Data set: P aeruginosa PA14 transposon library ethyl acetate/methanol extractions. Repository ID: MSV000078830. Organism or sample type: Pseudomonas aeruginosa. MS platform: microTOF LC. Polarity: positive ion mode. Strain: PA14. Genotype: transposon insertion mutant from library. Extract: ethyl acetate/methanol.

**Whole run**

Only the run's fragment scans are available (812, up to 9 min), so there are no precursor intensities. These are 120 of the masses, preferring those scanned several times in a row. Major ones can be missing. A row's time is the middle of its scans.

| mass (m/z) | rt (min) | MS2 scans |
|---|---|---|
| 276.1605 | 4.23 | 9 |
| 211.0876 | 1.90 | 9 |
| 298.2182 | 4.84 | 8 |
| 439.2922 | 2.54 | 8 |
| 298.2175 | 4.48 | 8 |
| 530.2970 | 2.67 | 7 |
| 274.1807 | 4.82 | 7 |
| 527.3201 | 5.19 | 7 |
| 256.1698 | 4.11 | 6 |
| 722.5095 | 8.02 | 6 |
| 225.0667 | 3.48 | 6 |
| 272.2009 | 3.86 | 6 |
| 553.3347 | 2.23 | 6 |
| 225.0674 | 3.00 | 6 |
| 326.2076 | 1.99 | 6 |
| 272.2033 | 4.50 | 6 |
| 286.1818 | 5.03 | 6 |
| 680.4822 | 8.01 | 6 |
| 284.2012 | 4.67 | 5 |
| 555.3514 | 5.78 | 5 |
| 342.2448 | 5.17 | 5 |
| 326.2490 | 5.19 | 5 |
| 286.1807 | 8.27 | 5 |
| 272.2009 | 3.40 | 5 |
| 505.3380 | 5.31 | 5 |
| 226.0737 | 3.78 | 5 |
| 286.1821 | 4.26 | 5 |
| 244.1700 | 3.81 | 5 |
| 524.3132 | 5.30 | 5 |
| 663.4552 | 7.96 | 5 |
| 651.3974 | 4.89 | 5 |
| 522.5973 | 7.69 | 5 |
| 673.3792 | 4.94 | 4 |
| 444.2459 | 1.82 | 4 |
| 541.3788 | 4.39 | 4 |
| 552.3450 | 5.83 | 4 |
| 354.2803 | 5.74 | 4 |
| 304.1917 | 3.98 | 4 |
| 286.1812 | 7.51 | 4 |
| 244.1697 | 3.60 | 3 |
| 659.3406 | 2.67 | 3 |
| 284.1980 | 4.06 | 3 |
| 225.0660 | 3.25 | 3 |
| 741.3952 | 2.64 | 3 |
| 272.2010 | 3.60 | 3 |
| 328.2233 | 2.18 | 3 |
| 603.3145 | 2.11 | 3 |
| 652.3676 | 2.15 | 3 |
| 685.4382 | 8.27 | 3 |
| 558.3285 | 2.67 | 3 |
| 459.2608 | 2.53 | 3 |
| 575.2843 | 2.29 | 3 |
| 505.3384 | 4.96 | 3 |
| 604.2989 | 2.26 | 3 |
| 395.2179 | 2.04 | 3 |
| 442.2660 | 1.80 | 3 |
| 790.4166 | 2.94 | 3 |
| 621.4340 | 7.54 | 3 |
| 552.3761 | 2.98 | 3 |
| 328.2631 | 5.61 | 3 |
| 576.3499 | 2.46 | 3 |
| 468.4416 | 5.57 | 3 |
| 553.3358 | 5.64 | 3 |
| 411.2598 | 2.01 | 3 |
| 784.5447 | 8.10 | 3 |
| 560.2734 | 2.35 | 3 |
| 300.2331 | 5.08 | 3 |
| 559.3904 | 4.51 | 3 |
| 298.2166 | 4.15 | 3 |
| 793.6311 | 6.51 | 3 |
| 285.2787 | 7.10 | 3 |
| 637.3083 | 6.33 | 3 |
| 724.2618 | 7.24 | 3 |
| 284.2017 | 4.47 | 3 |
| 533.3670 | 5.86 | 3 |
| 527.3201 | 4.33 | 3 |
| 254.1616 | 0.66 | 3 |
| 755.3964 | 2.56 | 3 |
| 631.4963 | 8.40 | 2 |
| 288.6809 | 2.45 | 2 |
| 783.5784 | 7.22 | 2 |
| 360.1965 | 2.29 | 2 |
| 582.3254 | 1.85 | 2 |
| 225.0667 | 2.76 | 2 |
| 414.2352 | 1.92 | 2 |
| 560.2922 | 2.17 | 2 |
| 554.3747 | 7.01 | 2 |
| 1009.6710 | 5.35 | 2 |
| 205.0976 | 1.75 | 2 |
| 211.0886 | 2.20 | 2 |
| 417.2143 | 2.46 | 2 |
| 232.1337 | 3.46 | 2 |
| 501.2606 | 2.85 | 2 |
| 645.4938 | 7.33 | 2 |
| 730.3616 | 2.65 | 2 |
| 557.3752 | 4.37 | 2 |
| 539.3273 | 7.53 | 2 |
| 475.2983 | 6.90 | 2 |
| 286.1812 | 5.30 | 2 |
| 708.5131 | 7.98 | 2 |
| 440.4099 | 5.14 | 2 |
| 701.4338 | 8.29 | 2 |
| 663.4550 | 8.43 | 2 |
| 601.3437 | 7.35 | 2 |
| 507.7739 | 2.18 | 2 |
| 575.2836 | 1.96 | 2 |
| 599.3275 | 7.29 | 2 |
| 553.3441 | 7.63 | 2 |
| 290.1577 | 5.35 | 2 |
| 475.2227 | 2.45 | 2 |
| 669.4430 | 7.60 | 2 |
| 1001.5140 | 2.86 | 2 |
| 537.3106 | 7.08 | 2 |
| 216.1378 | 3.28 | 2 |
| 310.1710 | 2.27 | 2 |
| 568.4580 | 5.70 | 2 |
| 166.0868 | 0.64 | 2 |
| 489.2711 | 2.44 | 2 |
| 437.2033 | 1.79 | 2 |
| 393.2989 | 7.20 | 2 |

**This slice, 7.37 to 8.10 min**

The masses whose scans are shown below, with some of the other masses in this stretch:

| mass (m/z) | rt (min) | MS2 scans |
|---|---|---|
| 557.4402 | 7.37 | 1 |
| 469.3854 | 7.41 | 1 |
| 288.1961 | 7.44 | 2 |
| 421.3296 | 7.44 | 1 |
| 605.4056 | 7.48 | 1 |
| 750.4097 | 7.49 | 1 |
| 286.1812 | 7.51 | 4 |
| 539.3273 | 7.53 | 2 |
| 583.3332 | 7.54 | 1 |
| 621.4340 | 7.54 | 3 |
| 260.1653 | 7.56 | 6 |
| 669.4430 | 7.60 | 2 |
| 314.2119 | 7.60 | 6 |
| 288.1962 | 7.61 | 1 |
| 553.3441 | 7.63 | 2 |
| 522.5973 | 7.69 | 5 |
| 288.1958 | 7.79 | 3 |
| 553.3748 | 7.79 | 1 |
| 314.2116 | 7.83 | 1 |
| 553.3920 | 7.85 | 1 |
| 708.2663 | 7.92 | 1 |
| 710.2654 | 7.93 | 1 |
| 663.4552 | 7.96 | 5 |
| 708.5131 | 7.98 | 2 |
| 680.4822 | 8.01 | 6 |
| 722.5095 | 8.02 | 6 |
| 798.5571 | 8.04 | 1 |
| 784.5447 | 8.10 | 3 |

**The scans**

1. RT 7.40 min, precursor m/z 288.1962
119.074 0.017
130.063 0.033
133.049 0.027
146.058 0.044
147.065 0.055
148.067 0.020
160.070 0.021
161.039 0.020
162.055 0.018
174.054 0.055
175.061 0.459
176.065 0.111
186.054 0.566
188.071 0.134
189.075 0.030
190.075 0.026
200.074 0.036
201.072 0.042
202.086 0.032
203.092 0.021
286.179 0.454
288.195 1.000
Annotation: The ion is C18H26NO2+.

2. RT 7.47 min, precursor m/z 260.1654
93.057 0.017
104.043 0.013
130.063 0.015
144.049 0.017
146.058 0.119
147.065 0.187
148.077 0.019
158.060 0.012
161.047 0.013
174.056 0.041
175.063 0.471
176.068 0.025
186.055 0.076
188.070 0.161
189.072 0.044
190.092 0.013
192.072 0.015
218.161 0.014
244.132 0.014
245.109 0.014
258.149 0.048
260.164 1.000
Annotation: Likely formula C16H21NO2 ([M+H]+, ion C16H22NO2+). (p = 0.77).
Fragment ions:
  260.164 = C16H22NO2+ (precursor)
  188.070 = C11H10NO2+ loss of C5H12
  174.056 = C10H8NO2+ loss of C6H14
  146.058 = C9H8NO+ loss of C7H14O
Structure candidates for C16H21NO2 [M+H]+, most likely first:
  2-heptyl-3-hydroxy-4(1H)-Quinolone, CCCCCCCc1nc2ccccc2c(O)c1O: 38%
  not listed: 62%

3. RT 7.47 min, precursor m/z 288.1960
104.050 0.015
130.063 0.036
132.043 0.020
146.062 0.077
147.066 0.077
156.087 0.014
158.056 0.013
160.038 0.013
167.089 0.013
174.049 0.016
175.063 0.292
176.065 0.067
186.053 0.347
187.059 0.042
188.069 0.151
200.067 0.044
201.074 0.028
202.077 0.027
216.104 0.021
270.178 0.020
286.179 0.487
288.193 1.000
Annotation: The ion is C18H26NO2+.

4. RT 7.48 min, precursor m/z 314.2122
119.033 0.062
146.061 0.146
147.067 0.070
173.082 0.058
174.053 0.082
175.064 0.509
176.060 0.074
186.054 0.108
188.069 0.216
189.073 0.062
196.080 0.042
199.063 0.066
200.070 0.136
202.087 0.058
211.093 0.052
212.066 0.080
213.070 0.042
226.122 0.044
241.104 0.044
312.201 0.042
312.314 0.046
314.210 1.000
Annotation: Likely formula C20H27NO2 ([M+H]+, ion C20H28NO2+). (p = 0.87). Likely class: Quinolines and derivatives.
Fragment ions:
  314.210 = C20H28NO2+ (precursor)
  226.122 = C15H16NO+ loss of C5H12O
  202.087 = C12H12NO2+ loss of C8H16
  200.070 = C12H10NO2+ loss of C8H18
  188.069 = C11H10NO2+ loss of C9H18
  186.054 = C11H8NO2+ loss of C9H20
  174.053 = C10H8NO2+ loss of C10H20
  146.061 = C9H8NO+ loss of C11H20O
Structure candidates for C20H27NO2 [M+H]+, most likely first:
  1-hydroxy-2-[(Z)-undec-4-enyl]quinolin-4-one, CCCCCCC=CCCCc1cc(=O)c2ccccc2n1O: 11%
  not listed: 89%

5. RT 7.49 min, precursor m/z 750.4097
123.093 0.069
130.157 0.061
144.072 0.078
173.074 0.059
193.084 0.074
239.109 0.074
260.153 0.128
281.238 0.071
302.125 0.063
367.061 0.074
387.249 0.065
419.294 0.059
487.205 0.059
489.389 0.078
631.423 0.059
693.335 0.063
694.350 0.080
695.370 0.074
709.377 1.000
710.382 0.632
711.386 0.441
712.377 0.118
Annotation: Fragments with one fitting formula: 130.157 C8H20N+, 123.093 C7H11N2+. No confident formula. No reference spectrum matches.

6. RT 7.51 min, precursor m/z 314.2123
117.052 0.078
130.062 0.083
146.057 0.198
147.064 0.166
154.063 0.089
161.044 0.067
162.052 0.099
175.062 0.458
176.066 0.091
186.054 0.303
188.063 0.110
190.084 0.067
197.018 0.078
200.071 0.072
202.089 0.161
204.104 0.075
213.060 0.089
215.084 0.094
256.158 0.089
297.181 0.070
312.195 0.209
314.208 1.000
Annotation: Likely formula C20H27NO2 ([M+H]+, ion C20H28NO2+).

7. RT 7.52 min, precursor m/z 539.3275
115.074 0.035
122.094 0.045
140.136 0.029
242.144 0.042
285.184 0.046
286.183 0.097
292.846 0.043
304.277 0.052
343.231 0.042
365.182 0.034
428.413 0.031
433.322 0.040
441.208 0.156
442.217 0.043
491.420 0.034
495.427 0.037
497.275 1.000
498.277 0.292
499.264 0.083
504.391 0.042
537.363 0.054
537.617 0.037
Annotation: Likely formula C31H49O4P ([M+Na]+, ion C31H49NaO4P+). This ion alone may not settle the call. (p = 0.77).
Fragment ions:
  497.275 = C28H43NaO4P+ loss of C3H6

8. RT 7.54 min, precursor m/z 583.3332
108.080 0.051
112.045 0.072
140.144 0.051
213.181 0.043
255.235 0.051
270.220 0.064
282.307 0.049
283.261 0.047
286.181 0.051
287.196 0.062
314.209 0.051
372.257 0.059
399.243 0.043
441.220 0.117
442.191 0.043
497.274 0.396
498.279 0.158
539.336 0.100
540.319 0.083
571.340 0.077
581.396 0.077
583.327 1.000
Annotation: Precursor loses HNCO to 540.319, CO2 to 539.336. Fragments with one fitting formula: 140.144 C9H18N+. No confident formula. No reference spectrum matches.

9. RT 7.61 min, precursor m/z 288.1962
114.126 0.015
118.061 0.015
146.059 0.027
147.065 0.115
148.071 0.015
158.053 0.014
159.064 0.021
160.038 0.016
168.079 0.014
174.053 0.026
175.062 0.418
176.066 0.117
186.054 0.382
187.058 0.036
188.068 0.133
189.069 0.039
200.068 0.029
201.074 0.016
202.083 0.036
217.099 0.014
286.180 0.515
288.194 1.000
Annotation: The ion is C18H26NO2+.

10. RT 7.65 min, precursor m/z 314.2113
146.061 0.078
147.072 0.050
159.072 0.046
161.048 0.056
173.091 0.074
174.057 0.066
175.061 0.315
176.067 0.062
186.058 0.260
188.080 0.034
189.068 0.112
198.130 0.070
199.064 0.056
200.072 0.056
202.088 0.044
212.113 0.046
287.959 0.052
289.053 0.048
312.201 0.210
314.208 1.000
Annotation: The ion is C20H28NO2+. This scan alone may not settle the call.

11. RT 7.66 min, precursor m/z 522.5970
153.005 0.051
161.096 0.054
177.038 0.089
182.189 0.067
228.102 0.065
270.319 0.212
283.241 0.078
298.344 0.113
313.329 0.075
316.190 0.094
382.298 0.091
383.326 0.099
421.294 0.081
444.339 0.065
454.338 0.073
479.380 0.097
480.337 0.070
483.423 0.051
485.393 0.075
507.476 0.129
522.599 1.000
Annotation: Tentative composition C36H76N+. This scan alone may not settle the call.

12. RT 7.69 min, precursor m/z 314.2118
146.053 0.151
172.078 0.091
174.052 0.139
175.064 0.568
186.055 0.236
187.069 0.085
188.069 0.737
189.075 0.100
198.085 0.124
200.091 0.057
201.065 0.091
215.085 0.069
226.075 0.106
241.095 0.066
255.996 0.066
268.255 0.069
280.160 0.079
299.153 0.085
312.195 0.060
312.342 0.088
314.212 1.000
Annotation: Likely formula C20H27NO2 ([M+H]+, ion C20H28NO2+). (p = 0.82). Likely class: Quinolines and derivatives.
Fragment ions:
  314.212 = C20H28NO2+ (precursor)
  188.069 = C11H10NO2+ loss of C9H18
  186.055 = C11H8NO2+ loss of C9H20
Structure candidates for C20H27NO2 [M+H]+, most likely first:
  1-hydroxy-2-[(Z)-undec-4-enyl]quinolin-4-one, CCCCCCC=CCCCc1cc(=O)c2ccccc2n1O: 34%
  1-methoxy-3-methyl-2-[(E)-non-2-enyl]quinolin-4-one, CCCCCCC=CCc1c(C)c(=O)c2ccccc2n1OC: 11%
  not listed: 55%

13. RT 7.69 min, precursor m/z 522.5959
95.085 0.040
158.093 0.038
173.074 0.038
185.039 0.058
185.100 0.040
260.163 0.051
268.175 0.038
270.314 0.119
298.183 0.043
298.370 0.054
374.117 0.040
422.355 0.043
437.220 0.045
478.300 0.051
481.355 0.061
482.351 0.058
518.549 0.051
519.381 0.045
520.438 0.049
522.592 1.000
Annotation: Tentative composition C36H76N+. This scan alone may not settle the call.

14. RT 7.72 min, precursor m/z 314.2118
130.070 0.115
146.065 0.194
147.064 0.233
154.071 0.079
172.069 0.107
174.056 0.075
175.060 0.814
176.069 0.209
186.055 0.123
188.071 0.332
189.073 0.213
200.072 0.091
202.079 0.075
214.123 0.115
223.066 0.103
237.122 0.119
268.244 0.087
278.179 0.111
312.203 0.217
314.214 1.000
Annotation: The ion is C20H28NO2+. This scan alone may not settle the call. Much of the strong signal is not assigned to this ion.

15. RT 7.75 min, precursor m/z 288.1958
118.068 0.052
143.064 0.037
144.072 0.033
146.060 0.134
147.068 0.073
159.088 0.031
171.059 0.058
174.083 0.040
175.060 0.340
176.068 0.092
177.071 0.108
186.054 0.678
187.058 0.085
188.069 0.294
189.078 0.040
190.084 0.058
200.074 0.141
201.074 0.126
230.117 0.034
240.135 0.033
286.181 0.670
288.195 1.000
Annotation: The ion is C18H26NO2+. This scan alone may not settle the call.

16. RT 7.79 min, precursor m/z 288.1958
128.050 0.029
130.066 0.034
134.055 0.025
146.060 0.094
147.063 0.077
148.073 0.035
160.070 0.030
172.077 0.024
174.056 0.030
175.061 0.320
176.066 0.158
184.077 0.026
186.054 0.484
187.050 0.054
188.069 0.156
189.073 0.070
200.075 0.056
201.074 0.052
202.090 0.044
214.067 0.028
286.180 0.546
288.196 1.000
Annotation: The ion is C18H26NO2+.

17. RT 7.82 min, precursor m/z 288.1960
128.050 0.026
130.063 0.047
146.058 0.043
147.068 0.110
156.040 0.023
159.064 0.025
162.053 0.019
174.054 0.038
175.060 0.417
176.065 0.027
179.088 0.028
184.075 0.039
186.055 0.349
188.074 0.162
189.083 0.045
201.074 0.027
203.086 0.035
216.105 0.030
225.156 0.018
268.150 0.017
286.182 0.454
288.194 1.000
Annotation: The ion is C18H26NO2+. This scan alone may not settle the call.

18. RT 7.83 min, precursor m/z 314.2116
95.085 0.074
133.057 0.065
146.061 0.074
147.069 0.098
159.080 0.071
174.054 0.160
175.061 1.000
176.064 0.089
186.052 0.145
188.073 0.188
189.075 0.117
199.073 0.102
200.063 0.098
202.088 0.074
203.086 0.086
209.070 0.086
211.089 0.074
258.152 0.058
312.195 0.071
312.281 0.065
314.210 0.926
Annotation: Reads as metal adduct ion. (p = 0.77)

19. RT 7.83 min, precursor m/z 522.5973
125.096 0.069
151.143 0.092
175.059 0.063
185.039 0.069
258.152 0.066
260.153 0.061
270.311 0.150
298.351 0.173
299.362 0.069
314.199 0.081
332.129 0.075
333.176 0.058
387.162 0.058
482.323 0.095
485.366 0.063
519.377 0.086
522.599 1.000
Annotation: Tentative composition C36H76N+.

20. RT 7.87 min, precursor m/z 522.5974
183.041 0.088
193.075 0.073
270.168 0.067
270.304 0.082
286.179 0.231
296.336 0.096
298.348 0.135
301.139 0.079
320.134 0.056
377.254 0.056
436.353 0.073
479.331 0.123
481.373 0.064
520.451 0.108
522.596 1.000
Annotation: Tentative composition C36H76N+. This scan alone may not settle the call.

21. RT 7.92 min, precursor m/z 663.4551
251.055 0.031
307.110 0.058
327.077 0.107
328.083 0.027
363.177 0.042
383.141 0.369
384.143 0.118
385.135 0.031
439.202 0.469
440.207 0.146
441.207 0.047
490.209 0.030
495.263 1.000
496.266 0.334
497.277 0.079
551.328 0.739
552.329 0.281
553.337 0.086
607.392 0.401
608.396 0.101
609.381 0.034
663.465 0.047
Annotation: Level 2: Tris(2,4-di-tert-butylphenyl)phosphate | C42H63O4P | [M+H]+ | CC(C)(C)c1ccc(OP(=O)(Oc2ccc(C(C)(C)C)cc2C(C)(C)C)Oc2ccc(C(C)(C)C)cc2C(C)(C)C)c(C(C)(C)C)c1. Class: Organic acids and derivatives / Organic phosphoric acids and derivatives.
Fragment ions:
  607.392 = C38H56O4P+ loss of C4H8
  553.337 = C34H50O4P+ loss of C8H14
  551.328 = C34H48O4P+ loss of C8H16
  497.277 = C30H42O4P+ loss of C12H22
  495.263 = C30H40O4P+ loss of C12H24
  439.202 = C26H32O4P+
  383.141 = C22H24O4P+

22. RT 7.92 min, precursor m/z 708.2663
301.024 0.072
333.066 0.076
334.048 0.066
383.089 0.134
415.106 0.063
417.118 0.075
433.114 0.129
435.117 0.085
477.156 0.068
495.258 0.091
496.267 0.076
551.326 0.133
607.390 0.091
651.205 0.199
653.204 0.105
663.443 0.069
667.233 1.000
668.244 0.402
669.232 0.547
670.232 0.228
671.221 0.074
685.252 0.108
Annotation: Formula candidates: C37H42NO13+ 0.11. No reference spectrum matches.

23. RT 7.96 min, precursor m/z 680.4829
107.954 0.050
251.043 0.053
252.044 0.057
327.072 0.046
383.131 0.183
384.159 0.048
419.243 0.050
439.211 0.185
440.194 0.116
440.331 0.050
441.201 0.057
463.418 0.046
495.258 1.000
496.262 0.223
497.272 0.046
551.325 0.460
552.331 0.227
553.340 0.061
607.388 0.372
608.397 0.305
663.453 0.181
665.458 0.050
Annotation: Elutes with scan 21, and the two masses fit one molecule, C42H63O4P, as [M+H]+ there and [M+NH4]+ here. The ion is then C42H67NO4P+.
Fragment ions:
  663.453 = C42H64O4P+ loss of NH3
  607.388 = C38H56O4P+ loss of C4H11N
  553.340 = C34H50O4P+ loss of C8H17N
  551.325 = C34H48O4P+ loss of C8H19N
  440.194 = C25H31NO4P+

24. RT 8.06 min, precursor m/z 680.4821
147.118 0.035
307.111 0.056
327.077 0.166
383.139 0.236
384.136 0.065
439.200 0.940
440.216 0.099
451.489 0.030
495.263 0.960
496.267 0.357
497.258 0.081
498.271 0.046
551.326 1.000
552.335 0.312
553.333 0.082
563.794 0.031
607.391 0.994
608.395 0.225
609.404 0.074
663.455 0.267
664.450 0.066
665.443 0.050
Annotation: Comes out with scan 21, and the two masses fit one molecule, C42H63O4P, as [M+H]+ there and [M+NH4]+ here. [M+NH4]+ of C42H63O4P, probably Tris(2,4-di-tert-butylphenyl)phosphate, CC(C)(C)c1ccc(OP(=O)(Oc2ccc(C(C)(C)C)cc2C(C)(C)C)Oc2ccc(C(C)(C)C)cc2C(C)(C)C)c(C(C)(C)C)c1. (p = 0.84). Likely class: Organic phosphoric acids and derivatives.
Fragment ions:
  664.450 = C41H63NO4P+ loss of CH4
  663.455 = C42H64O4P+ loss of NH3
  609.404 = C38H58O4P+ loss of C4H9N
  607.391 = C38H56O4P+ loss of C4H11N
  551.326 = C34H48O4P+ loss of C8H19N
  495.263 = C30H40O4P+ loss of C12H27N
  439.200 = C26H32O4P+
  384.136 = C21H23NO4P+
  383.139 = C22H24O4P+
Structure candidates for C42H63O4P [M+NH4]+, most likely first:
  Tris(2,4-di-tert-butylphenyl)phosphate, CC(C)(C)c1ccc(OP(=O)(Oc2ccc(C(C)(C)C)cc2C(C)(C)C)Oc2ccc(C(C)(C)C)cc2C(C)(C)C)c(C(C)(C)C)c1: 84%
  not listed: 16%

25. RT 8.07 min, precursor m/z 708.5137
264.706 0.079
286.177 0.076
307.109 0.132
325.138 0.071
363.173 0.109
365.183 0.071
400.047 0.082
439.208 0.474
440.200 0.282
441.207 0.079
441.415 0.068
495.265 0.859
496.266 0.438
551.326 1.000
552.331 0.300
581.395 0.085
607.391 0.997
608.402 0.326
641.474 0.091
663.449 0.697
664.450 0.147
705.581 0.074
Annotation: Precursor loses C2H7N to 663.449. Formula candidates: C37H75NO9P+ 0.08. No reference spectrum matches.

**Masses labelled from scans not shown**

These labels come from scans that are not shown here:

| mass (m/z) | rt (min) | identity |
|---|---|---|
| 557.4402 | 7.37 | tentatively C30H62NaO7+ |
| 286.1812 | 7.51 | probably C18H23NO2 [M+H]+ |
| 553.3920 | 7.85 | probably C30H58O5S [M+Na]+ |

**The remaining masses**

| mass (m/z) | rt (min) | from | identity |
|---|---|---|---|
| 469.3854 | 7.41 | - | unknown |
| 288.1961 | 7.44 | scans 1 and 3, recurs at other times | probably C18H26NO2+ (perhaps background, or a peak's tail) |
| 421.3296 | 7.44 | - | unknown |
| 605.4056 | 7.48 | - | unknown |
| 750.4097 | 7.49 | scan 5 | unknown |
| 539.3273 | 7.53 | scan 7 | probably C31H49O4P [M+Na]+ |
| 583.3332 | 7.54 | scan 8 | unknown |
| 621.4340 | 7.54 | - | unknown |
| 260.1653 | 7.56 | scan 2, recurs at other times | probably C16H21NO2 [M+H]+ (perhaps background, or a peak's tail) |
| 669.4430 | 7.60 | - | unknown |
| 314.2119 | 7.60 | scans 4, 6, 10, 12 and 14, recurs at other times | probably C20H27NO2 [M+H]+ (perhaps background, or a peak's tail) |
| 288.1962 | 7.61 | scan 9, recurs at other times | probably C18H26NO2+ (perhaps background, or a peak's tail) |
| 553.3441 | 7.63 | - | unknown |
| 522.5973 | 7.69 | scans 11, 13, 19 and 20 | tentatively C36H76N+ |
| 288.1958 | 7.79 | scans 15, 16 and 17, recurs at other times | probably C18H26NO2+ (perhaps background, or a peak's tail) |
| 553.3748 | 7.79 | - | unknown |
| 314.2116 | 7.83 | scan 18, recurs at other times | probably a metal adduct ion (perhaps background, or a peak's tail) |
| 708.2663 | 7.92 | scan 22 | unknown |
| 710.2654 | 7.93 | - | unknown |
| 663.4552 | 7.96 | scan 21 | putatively Tris(2,4-di-tert-butylphenyl)phosphate, C42H63O4P [M+H]+, usually a lab contaminant |
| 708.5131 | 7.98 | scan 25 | unknown |
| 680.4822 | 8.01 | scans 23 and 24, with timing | probably [M+NH4]+ of the molecule that gives 663.4552 (putatively Tris(2,4-di-tert-butylphenyl)phosphate), usually a lab contaminant |
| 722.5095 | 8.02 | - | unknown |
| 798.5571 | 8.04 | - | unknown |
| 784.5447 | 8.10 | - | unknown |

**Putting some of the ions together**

- At 7.96 min, 2 masses probably come from one molecule, putatively Tris(2,4-di-tert-butylphenyl)phosphate (C42H63O4P), usually a lab contaminant: 663.4552 [M+H]+ and 680.4822 [M+NH4]+.